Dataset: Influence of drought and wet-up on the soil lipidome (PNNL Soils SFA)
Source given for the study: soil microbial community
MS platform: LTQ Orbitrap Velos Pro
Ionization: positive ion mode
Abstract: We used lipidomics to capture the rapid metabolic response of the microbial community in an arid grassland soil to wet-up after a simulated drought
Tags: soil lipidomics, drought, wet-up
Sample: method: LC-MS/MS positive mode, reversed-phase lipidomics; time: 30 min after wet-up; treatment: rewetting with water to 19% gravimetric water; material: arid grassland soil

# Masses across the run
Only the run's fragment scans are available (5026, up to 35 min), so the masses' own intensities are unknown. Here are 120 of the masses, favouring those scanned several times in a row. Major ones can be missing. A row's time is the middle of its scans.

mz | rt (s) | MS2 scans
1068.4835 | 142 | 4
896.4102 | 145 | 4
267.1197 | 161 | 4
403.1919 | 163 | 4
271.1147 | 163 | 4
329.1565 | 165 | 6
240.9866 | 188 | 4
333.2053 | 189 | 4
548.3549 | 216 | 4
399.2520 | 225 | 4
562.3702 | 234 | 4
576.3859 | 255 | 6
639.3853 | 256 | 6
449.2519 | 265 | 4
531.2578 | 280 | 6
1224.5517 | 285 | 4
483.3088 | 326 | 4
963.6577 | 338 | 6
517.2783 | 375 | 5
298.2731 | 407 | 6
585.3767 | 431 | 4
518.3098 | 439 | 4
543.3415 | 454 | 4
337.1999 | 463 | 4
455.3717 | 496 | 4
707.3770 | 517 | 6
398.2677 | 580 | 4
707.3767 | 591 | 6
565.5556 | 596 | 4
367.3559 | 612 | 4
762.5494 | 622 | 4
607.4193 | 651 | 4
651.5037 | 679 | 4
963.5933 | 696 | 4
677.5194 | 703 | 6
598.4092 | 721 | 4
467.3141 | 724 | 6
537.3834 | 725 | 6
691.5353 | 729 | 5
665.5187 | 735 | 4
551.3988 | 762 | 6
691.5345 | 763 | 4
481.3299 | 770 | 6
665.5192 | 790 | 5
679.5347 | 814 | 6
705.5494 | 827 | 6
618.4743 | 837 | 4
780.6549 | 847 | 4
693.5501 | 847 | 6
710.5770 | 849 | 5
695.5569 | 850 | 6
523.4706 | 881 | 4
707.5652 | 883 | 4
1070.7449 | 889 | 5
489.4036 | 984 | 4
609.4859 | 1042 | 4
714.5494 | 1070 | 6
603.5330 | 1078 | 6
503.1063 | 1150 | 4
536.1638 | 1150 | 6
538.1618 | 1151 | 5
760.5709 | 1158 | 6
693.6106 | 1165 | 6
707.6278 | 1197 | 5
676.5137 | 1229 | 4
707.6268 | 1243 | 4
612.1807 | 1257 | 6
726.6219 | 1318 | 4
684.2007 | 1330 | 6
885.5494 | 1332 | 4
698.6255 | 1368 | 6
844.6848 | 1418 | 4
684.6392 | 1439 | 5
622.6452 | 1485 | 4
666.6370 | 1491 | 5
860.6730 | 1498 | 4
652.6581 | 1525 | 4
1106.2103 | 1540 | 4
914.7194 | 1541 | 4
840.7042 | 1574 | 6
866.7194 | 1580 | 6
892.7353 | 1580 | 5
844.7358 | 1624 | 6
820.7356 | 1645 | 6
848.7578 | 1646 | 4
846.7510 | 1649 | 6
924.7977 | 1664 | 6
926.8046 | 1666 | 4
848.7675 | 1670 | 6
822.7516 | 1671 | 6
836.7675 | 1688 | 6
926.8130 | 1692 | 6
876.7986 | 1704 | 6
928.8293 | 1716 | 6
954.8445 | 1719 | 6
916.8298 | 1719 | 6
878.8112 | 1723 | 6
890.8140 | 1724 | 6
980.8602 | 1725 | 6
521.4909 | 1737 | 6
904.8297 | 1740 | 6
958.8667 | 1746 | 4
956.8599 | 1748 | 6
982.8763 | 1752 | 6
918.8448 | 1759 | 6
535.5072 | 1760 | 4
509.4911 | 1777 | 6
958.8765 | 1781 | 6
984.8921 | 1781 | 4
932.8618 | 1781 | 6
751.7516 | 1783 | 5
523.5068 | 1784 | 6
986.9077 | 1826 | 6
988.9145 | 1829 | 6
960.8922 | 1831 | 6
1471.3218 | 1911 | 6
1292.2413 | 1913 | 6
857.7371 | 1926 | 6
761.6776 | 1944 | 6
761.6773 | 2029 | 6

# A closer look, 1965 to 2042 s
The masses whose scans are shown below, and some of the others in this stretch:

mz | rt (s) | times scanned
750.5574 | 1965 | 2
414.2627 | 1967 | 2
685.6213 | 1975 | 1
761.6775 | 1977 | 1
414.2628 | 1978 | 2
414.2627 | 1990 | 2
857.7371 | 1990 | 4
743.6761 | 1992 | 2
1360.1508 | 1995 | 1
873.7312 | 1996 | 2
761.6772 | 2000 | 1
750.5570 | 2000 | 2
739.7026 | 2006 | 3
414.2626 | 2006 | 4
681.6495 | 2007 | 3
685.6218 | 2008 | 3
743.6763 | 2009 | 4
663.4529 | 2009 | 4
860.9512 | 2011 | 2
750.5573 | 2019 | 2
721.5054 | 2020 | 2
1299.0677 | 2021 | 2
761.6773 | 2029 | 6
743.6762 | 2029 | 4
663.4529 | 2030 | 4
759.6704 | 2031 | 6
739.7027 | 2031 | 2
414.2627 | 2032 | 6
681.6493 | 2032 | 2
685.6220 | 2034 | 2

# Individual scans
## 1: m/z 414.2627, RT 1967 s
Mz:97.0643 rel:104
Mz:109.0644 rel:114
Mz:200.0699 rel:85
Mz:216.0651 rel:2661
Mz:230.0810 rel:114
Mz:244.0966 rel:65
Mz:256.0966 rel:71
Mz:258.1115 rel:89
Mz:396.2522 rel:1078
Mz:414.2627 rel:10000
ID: Likely formula C25H35NO4 ([M+H]+, ion C25H36NO4+). Confidence 0.99.
Peak formulas, by exact mass:
414.2627 C25H36NO4+ (precursor)
396.2522 C25H34NO3+ (loss of H2O)
230.0810 C13H12NO3+ (loss of C12H24O)
216.0651 C12H10NO3+ (loss of C13H26O)
109.0644 C7H9O+
Structure candidates for C25H35NO4 [M+H]+, most likely first:
0.21 CCC(C)CC(C)CCC1CCCC(c2c(O)c(-c3ccc(O)cc3)c[nH]c2=O)O1
0.04 CCC(C)CC(C)CCC1CCCC(c2c(O)c(-c3ccccc3)cn(O)c2=O)O1 (in silico)
0.75 not listed

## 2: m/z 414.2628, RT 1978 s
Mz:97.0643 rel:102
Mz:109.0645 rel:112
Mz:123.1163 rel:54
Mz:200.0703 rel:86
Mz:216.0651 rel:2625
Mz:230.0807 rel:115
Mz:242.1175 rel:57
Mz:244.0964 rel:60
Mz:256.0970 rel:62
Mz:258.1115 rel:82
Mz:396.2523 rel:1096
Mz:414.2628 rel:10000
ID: Likely formula C25H35NO4 ([M+H]+, ion C25H36NO4+). Confidence 0.99.
Peak formulas, by exact mass:
414.2628 C25H36NO4+ (precursor)
396.2523 C25H34NO3+ (loss of H2O)
230.0807 C13H12NO3+ (loss of C12H24O)
216.0651 C12H10NO3+ (loss of C13H26O)
109.0645 C7H9O+
Structure candidates for C25H35NO4 [M+H]+, most likely first:
0.21 CCC(C)CC(C)CCC1CCCC(c2c(O)c(-c3ccc(O)cc3)c[nH]c2=O)O1
0.04 CCC(C)CC(C)CCC1CCCC(c2c(O)c(-c3ccccc3)cn(O)c2=O)O1 (in silico)
0.75 not listed

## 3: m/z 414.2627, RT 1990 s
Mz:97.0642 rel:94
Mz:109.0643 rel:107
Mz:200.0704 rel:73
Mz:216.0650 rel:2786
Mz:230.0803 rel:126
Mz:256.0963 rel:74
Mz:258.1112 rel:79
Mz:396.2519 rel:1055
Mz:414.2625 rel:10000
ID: Likely formula C25H35NO4 ([M+H]+, ion C25H36NO4+). Confidence 0.99.
Peak formulas, by exact mass:
414.2625 C25H36NO4+ (precursor)
396.2519 C25H34NO3+ (loss of H2O)
230.0803 C13H12NO3+ (loss of C12H24O)
216.0650 C12H10NO3+ (loss of C13H26O)
Structure candidates for C25H35NO4 [M+H]+, most likely first:
0.21 CCC(C)CC(C)CCC1CCCC(c2c(O)c(-c3ccc(O)cc3)c[nH]c2=O)O1
0.04 CCC(C)CC(C)CCC1CCCC(c2c(O)c(-c3ccccc3)cn(O)c2=O)O1 (in silico)
0.75 not listed

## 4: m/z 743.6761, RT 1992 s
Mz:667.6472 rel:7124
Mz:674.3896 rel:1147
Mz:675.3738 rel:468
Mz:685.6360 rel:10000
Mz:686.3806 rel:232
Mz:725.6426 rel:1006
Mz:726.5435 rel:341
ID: Ion formula C49H88N2NaO+; adduct and structure open. Confidence 0.92.

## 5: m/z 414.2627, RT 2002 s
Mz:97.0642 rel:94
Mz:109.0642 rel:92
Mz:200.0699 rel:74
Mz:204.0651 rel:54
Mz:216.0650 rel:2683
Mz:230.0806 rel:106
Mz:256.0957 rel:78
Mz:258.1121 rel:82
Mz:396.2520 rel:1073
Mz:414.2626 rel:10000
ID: Likely formula C25H35NO4 ([M+H]+, ion C25H36NO4+). Confidence 0.99.
Peak formulas, by exact mass:
414.2626 C25H36NO4+ (precursor)
396.2520 C25H34NO3+ (loss of H2O)
216.0650 C12H10NO3+ (loss of C13H26O)
Structure candidates for C25H35NO4 [M+H]+, most likely first:
0.21 CCC(C)CC(C)CCC1CCCC(c2c(O)c(-c3ccc(O)cc3)c[nH]c2=O)O1
0.04 CCC(C)CC(C)CCC1CCCC(c2c(O)c(-c3ccccc3)cn(O)c2=O)O1 (in silico)
0.75 not listed

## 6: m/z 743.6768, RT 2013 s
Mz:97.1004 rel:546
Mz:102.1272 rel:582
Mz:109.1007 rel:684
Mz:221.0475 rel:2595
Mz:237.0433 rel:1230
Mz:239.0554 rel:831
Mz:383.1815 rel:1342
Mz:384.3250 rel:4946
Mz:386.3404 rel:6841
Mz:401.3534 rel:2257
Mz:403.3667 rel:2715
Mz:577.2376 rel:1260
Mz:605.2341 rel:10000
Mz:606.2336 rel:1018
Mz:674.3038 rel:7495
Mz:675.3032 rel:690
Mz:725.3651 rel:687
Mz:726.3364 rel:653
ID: Ion formula probably C49H88N2NaO+. This scan alone may not settle the call.

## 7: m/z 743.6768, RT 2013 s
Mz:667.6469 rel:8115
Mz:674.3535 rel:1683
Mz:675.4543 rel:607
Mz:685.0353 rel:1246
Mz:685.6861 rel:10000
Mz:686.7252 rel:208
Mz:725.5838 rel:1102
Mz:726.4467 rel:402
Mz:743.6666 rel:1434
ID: Ion formula probably C49H88N2NaO+. This scan alone may not settle the call. Much of the strong signal is not assigned to this ion.

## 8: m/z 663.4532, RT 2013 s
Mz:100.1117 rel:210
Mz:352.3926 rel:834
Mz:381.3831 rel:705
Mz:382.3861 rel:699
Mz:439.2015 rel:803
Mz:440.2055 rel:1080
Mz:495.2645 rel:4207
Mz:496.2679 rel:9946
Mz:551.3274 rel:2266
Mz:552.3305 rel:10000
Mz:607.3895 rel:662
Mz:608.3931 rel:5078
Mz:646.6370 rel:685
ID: Ion formula C42H64O4P+; adduct and structure open. Much of the strong signal is not assigned to this ion.

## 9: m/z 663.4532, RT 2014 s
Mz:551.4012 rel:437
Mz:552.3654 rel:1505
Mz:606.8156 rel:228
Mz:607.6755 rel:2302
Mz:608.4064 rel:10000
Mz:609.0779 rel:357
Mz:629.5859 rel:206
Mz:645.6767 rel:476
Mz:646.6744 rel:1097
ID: Ion formula C42H64O4P+; adduct and structure open. This scan alone may not settle the call. Much of the strong signal is not assigned to this ion.

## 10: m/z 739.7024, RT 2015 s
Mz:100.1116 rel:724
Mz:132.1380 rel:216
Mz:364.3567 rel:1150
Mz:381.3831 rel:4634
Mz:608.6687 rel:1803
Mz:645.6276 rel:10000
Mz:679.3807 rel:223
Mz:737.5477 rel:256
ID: Ranked ion formulas (unconfirmed): C49H91N2O2+, score 0.53. If C49H91N2O2+: assigned ions: 645.6276 C42H81N2O2+, 608.6687 C41H86NO+, 381.3831 C24H49N2O+, 364.3567 C24H46NO+, 100.1116 C6H14N+.

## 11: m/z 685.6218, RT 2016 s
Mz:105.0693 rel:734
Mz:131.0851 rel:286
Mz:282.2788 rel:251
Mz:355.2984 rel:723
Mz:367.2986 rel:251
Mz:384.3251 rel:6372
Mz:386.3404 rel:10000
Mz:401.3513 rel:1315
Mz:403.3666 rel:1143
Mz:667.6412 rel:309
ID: Ion formula probably C44H81N2O3+. Confidence 0.67.
Peak formulas, by exact mass:
403.3666 C26H47N2O+
401.3513 C26H45N2O+
386.3404 C26H44NO+
384.3251 C26H42NO+
355.2984 C25H39O+
105.0693 C8H9+
Structure candidates for C44H80N2O3 [M+H]+, most likely first:
0.15 CCCCCCCCCCCCCCCCCC(=O)NCc1cccc(CNC(=O)CCCCCCCCCCC(O)CCCCCC)c1
0.04 CCCCCCCCCCCCCCCCCC(=O)NCc1ccc(CNC(=O)CCCCCCCCCCC(O)CCCCCC)cc1 (in silico)
0.81 not listed

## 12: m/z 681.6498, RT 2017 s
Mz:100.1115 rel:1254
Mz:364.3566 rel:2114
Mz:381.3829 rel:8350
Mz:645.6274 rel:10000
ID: [M+H]+ of C42H84N2O4; a weak lead is CCCCCCC(O)CCCCCCCCCCC(=O)NCCCCCCNC(=O)CCCCCCCCCCC(O)CCCCCC or something close to it. Confidence 0.58.
Peak formulas, by exact mass:
645.6274 C42H81N2O2+ (loss of 2 H2O)
381.3829 C24H49N2O+
364.3566 C24H46NO+
100.1115 C6H14N+

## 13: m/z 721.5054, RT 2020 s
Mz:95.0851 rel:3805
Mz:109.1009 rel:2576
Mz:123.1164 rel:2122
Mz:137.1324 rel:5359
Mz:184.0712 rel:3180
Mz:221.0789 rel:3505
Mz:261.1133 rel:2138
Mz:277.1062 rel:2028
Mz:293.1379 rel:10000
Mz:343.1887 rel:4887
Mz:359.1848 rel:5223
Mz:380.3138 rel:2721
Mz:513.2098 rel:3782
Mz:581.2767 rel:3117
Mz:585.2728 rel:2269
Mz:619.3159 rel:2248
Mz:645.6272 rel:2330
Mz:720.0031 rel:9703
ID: By mass alone: 137.1324 C10H17+, 123.1164 C9H15+, 109.1009 C8H13+, 95.0851 C7H11+.

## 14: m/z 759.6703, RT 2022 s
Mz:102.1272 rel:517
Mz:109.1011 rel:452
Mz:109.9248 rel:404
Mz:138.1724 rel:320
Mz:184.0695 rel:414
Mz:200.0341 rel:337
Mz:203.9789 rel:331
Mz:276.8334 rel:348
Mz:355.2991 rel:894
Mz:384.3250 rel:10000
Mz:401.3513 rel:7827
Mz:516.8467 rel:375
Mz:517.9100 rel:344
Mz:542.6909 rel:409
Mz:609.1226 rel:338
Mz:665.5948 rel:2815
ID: By mass alone: 102.1272 C6H16N+. Ranked ion formulas (unconfirmed): C44H92N2O5P+, score 0.22.

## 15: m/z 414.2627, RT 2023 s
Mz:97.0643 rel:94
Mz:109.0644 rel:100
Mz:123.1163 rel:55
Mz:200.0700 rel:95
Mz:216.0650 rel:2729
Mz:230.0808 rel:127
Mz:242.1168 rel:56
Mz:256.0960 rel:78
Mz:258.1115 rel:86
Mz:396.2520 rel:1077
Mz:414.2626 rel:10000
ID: Likely formula C25H35NO4 ([M+H]+, ion C25H36NO4+). Confidence 0.99.
Peak formulas, by exact mass:
414.2626 C25H36NO4+ (precursor)
396.2520 C25H34NO3+ (loss of H2O)
230.0808 C13H12NO3+ (loss of C12H24O)
216.0650 C12H10NO3+ (loss of C13H26O)
Structure candidates for C25H35NO4 [M+H]+, most likely first:
0.21 CCC(C)CC(C)CCC1CCCC(c2c(O)c(-c3ccc(O)cc3)c[nH]c2=O)O1
0.04 CCC(C)CC(C)CCC1CCCC(c2c(O)c(-c3ccccc3)cn(O)c2=O)O1 (in silico)
0.75 not listed

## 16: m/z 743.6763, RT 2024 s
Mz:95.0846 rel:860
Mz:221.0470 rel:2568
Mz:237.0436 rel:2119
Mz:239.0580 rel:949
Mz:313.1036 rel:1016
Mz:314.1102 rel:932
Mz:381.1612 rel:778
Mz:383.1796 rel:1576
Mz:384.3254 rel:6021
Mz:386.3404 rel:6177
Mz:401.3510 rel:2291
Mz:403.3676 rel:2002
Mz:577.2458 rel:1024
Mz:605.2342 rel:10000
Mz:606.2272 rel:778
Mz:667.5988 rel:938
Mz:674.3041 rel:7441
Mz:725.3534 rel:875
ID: Ion formula probably C49H88N2NaO+. This scan alone may not settle the call.

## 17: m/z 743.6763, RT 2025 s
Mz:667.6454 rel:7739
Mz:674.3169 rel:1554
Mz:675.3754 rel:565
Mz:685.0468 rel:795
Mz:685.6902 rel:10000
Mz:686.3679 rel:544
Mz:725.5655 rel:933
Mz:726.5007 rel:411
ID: Ion formula probably C49H88N2NaO+. This scan alone may not settle the call. Much of the strong signal is not assigned to this ion.

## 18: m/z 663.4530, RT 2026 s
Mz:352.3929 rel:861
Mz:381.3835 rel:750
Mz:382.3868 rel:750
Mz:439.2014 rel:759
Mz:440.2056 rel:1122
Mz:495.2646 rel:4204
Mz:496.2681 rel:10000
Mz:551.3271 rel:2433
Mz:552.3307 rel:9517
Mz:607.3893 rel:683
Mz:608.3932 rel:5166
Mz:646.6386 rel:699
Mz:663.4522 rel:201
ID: Ion formula C42H64O4P+; adduct and structure open. Much of the strong signal is not assigned to this ion.

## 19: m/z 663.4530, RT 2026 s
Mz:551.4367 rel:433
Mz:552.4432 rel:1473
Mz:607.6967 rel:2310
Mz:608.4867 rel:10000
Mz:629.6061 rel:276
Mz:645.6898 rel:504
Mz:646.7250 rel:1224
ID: Ion formula C42H64O4P+; adduct and structure open. This scan alone may not settle the call. Much of the strong signal is not assigned to this ion.

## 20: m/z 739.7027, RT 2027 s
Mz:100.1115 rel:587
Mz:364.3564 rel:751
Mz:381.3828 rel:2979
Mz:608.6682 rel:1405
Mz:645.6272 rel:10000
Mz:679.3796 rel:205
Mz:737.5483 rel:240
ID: Ranked ion formulas (unconfirmed): C49H91N2O2+, score 0.60. If C49H91N2O2+: fragments: 645.6272 C42H81N2O2+, 608.6682 C41H86NO+, 381.3828 C24H49N2O+, 364.3564 C24H46NO+, 100.1115 C6H14N+.

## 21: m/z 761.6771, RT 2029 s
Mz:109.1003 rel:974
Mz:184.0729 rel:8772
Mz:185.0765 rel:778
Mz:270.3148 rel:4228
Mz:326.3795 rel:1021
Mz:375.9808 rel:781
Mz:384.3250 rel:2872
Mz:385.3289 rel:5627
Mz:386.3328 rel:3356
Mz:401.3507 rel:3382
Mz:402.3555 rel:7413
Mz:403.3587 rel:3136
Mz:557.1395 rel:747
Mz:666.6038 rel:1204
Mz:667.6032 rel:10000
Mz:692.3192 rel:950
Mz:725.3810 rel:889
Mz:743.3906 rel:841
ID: By mass alone: 109.1003 C8H13+.

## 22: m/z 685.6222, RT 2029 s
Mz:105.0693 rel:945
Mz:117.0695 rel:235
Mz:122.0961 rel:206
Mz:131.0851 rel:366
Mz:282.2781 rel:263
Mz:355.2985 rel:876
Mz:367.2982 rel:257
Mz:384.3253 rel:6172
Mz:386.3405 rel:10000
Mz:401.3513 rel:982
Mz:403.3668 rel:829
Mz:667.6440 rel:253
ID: Ion formula probably C44H81N2O3+. Confidence 0.67.
Peak formulas, by exact mass:
403.3668 C26H47N2O+
401.3513 C26H45N2O+
386.3405 C26H44NO+
384.3253 C26H42NO+
355.2985 C25H39O+
105.0693 C8H9+
Structure candidates for C44H80N2O3 [M+H]+, most likely first:
0.15 CCCCCCCCCCCCCCCCCC(=O)NCc1cccc(CNC(=O)CCCCCCCCCCC(O)CCCCCC)c1
0.04 CCCCCCCCCCCCCCCCCC(=O)NCc1ccc(CNC(=O)CCCCCCCCCCC(O)CCCCCC)cc1 (in silico)
0.81 not listed

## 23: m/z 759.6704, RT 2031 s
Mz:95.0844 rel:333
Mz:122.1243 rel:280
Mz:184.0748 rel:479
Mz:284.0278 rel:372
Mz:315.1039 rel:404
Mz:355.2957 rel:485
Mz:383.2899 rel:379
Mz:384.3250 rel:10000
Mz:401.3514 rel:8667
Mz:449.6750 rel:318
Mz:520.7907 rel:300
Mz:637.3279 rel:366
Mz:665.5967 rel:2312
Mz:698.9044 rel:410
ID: Ranked ion formulas (unconfirmed): C44H92N2O5P+, score 0.26.

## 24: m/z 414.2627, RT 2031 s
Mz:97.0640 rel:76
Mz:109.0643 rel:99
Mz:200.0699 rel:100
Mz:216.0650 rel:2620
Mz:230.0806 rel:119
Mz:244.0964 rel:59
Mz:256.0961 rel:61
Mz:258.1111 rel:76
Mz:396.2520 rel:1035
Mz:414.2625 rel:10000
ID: Likely formula C25H35NO4 ([M+H]+, ion C25H36NO4+). Confidence 0.99.
Peak formulas, by exact mass:
414.2625 C25H36NO4+ (precursor)
396.2520 C25H34NO3+ (loss of H2O)
230.0806 C13H12NO3+ (loss of C12H24O)
216.0650 C12H10NO3+ (loss of C13H26O)
Structure candidates for C25H35NO4 [M+H]+, most likely first:
0.21 CCC(C)CC(C)CCC1CCCC(c2c(O)c(-c3ccc(O)cc3)c[nH]c2=O)O1
0.04 CCC(C)CC(C)CCC1CCCC(c2c(O)c(-c3ccccc3)cn(O)c2=O)O1 (in silico)
0.75 not listed

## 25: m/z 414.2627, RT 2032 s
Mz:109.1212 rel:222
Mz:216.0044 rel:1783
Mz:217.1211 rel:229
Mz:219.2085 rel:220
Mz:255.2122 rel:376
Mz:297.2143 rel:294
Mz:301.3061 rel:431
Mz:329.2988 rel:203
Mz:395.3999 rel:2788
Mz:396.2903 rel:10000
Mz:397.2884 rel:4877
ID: Ion formula C25H36NO4+; adduct and structure open. This scan alone may not settle the call. Much of the strong signal is not assigned to this ion.

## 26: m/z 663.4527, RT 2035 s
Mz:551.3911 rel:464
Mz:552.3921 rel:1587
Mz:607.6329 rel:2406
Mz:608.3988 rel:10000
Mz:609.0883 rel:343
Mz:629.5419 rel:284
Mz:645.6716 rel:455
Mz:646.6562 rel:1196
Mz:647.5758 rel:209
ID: Likely Tris(2,4-di-tert-butylphenyl)phosphate, CC(C)(C)c1ccc(OP(=O)(Oc2ccc(C(C)(C)C)cc2C(C)(C)C)Oc2ccc(C(C)(C)C)cc2C(C)(C)C)c(C(C)(C)C)c1 (C42H63O4P, [M+H]+). This scan alone may not settle the call. Confidence 0.77.
Peak formulas, by exact mass:
608.3988 C38H57O4P+•
Structure candidates for C42H63O4P [M+H]+, most likely first:
0.77 Tris(2,4-di-tert-butylphenyl)phosphate, CC(C)(C)c1ccc(OP(=O)(Oc2ccc(C(C)(C)C)cc2C(C)(C)C)Oc2ccc(C(C)(C)C)cc2C(C)(C)C)c(C(C)(C)C)c1
0.23 not listed

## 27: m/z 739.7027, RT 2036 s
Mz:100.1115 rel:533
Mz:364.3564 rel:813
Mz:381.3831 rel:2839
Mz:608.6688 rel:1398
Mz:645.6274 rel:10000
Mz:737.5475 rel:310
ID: Ranked ion formulas (unconfirmed): C49H91N2O2+, score 0.59. If C49H91N2O2+: fragments: 645.6274 C42H81N2O2+, 608.6688 C41H86NO+, 381.3831 C24H49N2O+, 364.3564 C24H46NO+, 100.1115 C6H14N+.

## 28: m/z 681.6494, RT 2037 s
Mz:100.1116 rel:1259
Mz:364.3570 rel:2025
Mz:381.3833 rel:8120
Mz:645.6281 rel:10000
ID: [M+H]+ of C42H84N2O4; a weak lead is CCCCCCC(O)CCCCCCCCCCC(=O)NCCCCCCNC(=O)CCCCCCCCCCC(O)CCCCCC or something close to it. Confidence 0.58.
Peak formulas, by exact mass:
645.6281 C42H81N2O2+ (loss of 2 H2O)
381.3833 C24H49N2O+
364.3570 C24H46NO+
100.1116 C6H14N+

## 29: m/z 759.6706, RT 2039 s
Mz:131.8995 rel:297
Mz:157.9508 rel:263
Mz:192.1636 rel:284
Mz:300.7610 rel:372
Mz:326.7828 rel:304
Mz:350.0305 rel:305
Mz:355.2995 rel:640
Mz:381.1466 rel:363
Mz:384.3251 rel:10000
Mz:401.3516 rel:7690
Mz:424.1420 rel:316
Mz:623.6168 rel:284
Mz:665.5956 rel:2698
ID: Ranked ion formulas (unconfirmed): C44H92N2O5P+, score 0.13.

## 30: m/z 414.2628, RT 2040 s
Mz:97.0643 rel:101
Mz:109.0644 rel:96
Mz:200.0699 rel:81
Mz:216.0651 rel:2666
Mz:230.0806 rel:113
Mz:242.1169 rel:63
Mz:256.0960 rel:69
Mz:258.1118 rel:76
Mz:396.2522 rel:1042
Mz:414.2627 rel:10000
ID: Likely formula C25H35NO4 ([M+H]+, ion C25H36NO4+). Confidence 0.99.
Peak formulas, by exact mass:
414.2627 C25H36NO4+ (precursor)
396.2522 C25H34NO3+ (loss of H2O)
230.0806 C13H12NO3+ (loss of C12H24O)
216.0651 C12H10NO3+ (loss of C13H26O)
Structure candidates for C25H35NO4 [M+H]+, most likely first:
0.21 CCC(C)CC(C)CCC1CCCC(c2c(O)c(-c3ccc(O)cc3)c[nH]c2=O)O1
0.04 CCC(C)CC(C)CCC1CCCC(c2c(O)c(-c3ccccc3)cn(O)c2=O)O1 (in silico)
0.75 not listed

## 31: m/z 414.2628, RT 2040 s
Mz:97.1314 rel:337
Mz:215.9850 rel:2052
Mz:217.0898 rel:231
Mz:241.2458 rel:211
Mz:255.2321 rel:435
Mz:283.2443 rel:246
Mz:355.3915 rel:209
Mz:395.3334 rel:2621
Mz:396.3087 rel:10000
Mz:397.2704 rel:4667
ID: Ion formula C25H36NO4+; adduct and structure open. This scan alone may not settle the call. Much of the strong signal is not assigned to this ion.

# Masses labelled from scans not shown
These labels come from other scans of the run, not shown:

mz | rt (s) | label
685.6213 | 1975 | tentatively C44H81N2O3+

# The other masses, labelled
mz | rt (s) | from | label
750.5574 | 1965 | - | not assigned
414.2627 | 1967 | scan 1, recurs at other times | probably C25H35NO4 [M+H]+ (perhaps background, or a peak's tail)
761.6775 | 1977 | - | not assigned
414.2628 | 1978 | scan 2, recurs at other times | probably C25H35NO4 [M+H]+ (perhaps background, or a peak's tail)
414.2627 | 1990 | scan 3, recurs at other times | probably C25H35NO4 [M+H]+ (perhaps background, or a peak's tail)
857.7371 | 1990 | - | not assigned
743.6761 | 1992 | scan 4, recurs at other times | C49H88N2NaO+ (perhaps background, or a peak's tail)
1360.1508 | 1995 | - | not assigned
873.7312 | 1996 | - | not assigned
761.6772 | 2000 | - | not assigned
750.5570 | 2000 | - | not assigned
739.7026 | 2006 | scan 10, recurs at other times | not assigned (perhaps background, or a peak's tail)
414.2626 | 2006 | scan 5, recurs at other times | probably C25H35NO4 [M+H]+ (perhaps background, or a peak's tail)
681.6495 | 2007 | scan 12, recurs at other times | tentatively CCCCCCC(O)CCCCCCCCCCC(=O)NCCCCCCNC(=O)CCCCCCCCCCC(O)CCCCCC or an isomer, C42H84N2O4 [M+H]+, usually a lab contaminant (perhaps background, or a peak's tail)
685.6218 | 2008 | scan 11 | tentatively C44H81N2O3+
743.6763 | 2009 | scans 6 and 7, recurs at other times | tentatively C49H88N2NaO+ (perhaps background, or a peak's tail)
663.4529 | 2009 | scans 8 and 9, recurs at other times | probably C42H64O4P+ (the spectrum may be mixed) (perhaps background, or a peak's tail)
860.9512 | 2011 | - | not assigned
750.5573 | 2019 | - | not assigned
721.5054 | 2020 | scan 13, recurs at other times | not assigned (perhaps background, or a peak's tail)
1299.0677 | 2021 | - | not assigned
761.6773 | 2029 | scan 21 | not assigned
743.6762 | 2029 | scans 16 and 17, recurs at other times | tentatively C49H88N2NaO+ (perhaps background, or a peak's tail)
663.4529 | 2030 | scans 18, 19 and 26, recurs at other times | likely Tris(2,4-di-tert-butylphenyl)phosphate, C42H63O4P [M+H]+, usually a lab contaminant (perhaps background, or a peak's tail)
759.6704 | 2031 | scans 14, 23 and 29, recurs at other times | not assigned (perhaps background, or a peak's tail)
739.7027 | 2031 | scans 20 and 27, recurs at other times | not assigned (perhaps background, or a peak's tail)
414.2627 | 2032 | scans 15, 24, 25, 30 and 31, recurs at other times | probably C25H35NO4 [M+H]+ (perhaps background, or a peak's tail)
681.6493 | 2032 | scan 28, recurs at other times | tentatively CCCCCCC(O)CCCCCCCCCCC(=O)NCCCCCCNC(=O)CCCCCCCCCCC(O)CCCCCC or an isomer, C42H84N2O4 [M+H]+, usually a lab contaminant (perhaps background, or a peak's tail)
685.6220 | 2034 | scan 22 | tentatively C44H81N2O3+